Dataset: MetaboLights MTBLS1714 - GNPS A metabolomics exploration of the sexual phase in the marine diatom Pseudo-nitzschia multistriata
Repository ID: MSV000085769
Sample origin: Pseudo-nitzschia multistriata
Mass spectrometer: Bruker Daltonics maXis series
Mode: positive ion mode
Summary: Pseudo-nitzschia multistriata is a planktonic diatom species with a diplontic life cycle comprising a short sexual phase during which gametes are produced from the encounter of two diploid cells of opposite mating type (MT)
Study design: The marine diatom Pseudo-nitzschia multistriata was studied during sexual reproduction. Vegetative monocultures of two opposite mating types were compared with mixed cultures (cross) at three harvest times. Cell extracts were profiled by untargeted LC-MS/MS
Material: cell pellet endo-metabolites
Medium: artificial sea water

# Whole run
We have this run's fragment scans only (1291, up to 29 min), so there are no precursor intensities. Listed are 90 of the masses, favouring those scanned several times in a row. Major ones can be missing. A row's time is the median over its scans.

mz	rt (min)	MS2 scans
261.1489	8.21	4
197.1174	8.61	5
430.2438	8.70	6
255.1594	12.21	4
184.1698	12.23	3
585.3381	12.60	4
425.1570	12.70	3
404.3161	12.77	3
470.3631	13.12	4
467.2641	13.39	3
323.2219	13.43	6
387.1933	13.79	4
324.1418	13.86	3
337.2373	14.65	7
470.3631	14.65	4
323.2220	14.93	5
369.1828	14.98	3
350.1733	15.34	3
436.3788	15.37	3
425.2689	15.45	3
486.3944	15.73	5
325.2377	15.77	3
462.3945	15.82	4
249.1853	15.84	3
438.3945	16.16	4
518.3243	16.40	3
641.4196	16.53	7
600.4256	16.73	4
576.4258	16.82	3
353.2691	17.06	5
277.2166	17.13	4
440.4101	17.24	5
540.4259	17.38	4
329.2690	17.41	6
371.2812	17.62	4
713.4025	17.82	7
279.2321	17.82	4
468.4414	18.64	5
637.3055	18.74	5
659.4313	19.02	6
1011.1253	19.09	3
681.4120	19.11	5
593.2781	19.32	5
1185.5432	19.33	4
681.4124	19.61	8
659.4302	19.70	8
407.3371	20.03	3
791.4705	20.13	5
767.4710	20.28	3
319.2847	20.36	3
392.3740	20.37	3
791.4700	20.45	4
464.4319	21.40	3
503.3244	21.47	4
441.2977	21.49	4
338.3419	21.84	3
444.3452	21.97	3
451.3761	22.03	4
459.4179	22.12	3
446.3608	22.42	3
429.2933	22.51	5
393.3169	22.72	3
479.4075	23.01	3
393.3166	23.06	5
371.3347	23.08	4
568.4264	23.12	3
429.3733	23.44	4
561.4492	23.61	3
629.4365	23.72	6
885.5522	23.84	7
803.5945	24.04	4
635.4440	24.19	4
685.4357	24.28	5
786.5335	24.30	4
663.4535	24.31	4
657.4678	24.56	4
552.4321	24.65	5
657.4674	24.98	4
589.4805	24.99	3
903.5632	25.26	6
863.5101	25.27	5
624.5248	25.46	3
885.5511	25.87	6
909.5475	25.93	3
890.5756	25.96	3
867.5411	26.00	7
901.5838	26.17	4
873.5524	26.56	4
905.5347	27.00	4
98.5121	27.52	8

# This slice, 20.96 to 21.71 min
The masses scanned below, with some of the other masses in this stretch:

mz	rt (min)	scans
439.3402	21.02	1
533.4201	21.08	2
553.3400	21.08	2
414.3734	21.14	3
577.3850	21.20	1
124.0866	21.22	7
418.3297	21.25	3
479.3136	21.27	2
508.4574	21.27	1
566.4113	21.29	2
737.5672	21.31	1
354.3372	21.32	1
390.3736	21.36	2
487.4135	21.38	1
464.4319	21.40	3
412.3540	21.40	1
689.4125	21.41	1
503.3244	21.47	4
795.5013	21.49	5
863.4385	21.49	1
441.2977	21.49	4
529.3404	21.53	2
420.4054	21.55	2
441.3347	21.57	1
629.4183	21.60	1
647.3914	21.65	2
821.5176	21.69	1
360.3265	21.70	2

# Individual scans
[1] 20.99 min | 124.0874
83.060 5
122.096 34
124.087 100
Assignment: Tentative composition C6H10N3+.

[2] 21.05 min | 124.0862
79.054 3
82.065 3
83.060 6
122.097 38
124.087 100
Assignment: Assigned product ions: 83.060 C4H7N2+, 82.065 C5H8N+. Ion C6H10N3+, likely [M+H]+ of C6H9N3; structure open.

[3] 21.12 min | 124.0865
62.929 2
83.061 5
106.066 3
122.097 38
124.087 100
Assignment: Tentative composition C6H10N3+. A better scan would help confirm this.

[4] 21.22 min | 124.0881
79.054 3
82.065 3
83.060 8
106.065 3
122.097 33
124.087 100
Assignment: Assigned ions: 83.060 C4H7N2+, 82.065 C5H8N+. Ion C6H10N3+, likely [M+H]+ of C6H9N3; structure open.

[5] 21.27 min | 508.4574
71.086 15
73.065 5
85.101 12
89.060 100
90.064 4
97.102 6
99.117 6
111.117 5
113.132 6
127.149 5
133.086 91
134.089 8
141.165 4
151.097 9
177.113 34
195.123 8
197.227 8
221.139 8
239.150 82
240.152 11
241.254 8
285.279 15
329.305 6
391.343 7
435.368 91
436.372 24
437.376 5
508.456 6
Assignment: Fragment formulas: 435.368 C24H51O6+, 239.150 C10H23O6+, 197.227 C14H29+, 151.097 C6H15O4+, 85.101 C6H13+, 71.086 C5H11+. Ion C28H62NO6+, likely [M+NH4]+ of C28H58O6; structure open. Estimated probability 0.97.
Possible structures for C28H58O6 [M+NH4]+ (probability): 2-[2-[2-[2-(2-octadecoxyethoxy)ethoxy]ethoxy]ethoxy]ethanol, CCCCCCCCCCCCCCCCCCOCCOCCOCCOCCOCCO: 0.13 | something else: 0.87

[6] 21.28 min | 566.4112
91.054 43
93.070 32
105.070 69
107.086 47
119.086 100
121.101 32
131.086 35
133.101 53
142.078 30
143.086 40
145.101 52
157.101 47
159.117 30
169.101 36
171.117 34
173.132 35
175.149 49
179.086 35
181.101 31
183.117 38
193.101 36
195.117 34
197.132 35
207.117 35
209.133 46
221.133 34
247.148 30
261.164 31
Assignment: Tentative formulas, best first: C38H52N3O+, score 0.38. Small ions: 157.101 C12H13+, 145.101 C11H13+, 133.101 C10H13+, 119.086 C9H11+, 105.070 C8H9+.

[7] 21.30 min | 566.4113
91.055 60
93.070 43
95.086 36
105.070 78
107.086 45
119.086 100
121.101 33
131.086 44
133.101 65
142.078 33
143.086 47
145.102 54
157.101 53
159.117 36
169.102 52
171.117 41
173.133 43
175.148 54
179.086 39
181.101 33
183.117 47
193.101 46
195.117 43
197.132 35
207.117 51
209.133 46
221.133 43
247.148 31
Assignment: Tentative formulas, best first: C38H52N3O+, score 0.38. Small ions: 145.102 C11H13+, 133.101 C10H13+, 119.086 C9H11+, 105.070 C8H9+, 91.055 C7H7+. Possible markers: 91.055 (benzyl or tropylium).

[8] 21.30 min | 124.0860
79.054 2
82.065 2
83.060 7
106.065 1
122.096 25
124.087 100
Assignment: Assigned ions: 83.060 C4H7N2+, 82.065 C5H8N+. Ion C6H10N3+, likely [M+H]+ of C6H9N3; structure open.

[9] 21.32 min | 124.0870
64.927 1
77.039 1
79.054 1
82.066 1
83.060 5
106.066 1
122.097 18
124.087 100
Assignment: Peaks explained: 83.060 C4H7N2+, 82.066 C5H8N+. Tentative composition C6H10N3+.

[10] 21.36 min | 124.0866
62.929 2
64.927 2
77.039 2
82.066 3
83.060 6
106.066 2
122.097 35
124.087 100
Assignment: Peaks explained: 83.060 C4H7N2+, 82.066 C5H8N+. Tentative composition C6H10N3+.

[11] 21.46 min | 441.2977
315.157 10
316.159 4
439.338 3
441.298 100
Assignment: Ion C26H42NaO4+, likely [M+Na]+ of C26H42O4; structure open. Estimated probability 0.85. Class: Benzene and substituted derivatives.

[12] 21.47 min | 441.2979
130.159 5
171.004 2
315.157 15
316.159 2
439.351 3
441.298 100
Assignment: Ion C26H42NaO4+, likely [M+Na]+ of C26H42O4; structure open. Estimated probability 0.80. Class: Benzene and substituted derivatives.

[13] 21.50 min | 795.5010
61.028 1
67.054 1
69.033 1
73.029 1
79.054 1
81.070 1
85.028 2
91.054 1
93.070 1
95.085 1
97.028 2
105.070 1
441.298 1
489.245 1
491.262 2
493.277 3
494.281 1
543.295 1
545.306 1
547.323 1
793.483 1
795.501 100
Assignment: Small ions: 97.028 C5H5O2+, 93.070 C7H9+, 85.028 C4H5O2+, 81.070 C6H9+, 73.029 C3H5O2+.

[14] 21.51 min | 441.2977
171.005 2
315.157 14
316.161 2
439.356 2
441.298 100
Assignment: Tentatively Diisononyl phthalate, CC(C)CCCCCCOC(=O)c1ccccc1C(=O)OCCCCCCC(C)C or a related isomer (C26H42O4, [M+Na]+). Estimated probability 0.52.

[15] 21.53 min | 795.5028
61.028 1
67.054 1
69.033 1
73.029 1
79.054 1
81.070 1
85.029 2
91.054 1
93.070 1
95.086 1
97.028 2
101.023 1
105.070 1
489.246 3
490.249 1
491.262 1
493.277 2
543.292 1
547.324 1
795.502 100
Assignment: Small ions: 97.028 C5H5O2+, 91.054 C7H7+, 85.029 C4H5O2+, 73.029 C3H5O2+, 67.054 C5H7+. Possible markers: 91.054 (benzyl or tropylium).

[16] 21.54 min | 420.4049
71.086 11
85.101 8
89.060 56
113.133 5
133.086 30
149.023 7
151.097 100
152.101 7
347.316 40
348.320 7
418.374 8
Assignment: Peaks explained: 347.316 C20H43O4+, 151.097 C6H15O4+. Tentatively 2-[2-(2-octadecoxyethoxy)ethoxy]ethanol, CCCCCCCCCCCCCCCCCCOCCOCCOCCO or a related isomer (C24H50O4, [M+NH4]+). Estimated probability 0.61.

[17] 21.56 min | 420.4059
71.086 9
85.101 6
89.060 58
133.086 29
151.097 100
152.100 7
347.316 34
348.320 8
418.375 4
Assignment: Assigned ions: 347.316 C20H43O4+, 151.097 C6H15O4+, 71.086 C5H11+. Tentatively 2-[2-(2-octadecoxyethoxy)ethoxy]ethanol, CCCCCCCCCCCCCCCCCCOCCOCCOCCO or a related isomer (C24H50O4, [M+NH4]+). Estimated probability 0.61. Class: Organooxygen compounds.

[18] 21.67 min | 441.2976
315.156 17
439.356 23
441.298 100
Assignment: The ion is C26H42NaO4+. A better scan would help confirm this.

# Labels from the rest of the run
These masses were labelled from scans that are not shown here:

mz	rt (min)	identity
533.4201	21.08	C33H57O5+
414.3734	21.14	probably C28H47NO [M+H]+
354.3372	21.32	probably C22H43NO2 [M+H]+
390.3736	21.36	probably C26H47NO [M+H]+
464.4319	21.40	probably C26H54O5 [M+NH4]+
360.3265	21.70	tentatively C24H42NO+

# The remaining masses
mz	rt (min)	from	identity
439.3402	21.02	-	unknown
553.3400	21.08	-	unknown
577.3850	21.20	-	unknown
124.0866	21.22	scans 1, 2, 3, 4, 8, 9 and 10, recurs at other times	probably C6H9N3 [M+H]+ (perhaps background, or a peak's tail)
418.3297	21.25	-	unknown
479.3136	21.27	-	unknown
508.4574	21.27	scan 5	probably C28H58O6 [M+NH4]+
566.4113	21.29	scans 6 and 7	unknown
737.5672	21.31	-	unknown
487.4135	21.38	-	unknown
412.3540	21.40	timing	probably [M+Na]+ of the molecule that gives 390.3736 (C26H47NO)
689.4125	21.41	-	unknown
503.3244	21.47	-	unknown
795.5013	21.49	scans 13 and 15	unknown
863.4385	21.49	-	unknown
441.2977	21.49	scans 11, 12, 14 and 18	tentatively Diisononyl phthalate or an isomer, C26H42O4 [M+Na]+, usually a lab contaminant
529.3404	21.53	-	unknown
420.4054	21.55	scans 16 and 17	tentatively 2-[2-(2-octadecoxyethoxy)ethoxy]ethanol or an isomer, C24H50O4 [M+NH4]+, usually a lab contaminant
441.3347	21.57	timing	probably [M+K]+ of the molecule that gives 420.4054 (tentatively 2-[2-(2-octadecoxyethoxy)ethoxy]ethanol or an isomer), usually a lab contaminant
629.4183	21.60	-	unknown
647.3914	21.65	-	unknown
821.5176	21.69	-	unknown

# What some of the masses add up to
- At 21.36 min, 2 masses probably come from one molecule, C26H47NO: 390.3736 [M+H]+ and 412.3540 [M+Na]+.
- At 21.55 min, 2 masses probably come from one molecule, tentatively 2-[2-(2-octadecoxyethoxy)ethoxy]ethanol or an isomer (C24H50O4), usually a lab contaminant: 420.4054 [M+NH4]+ and 441.3347 [M+K]+.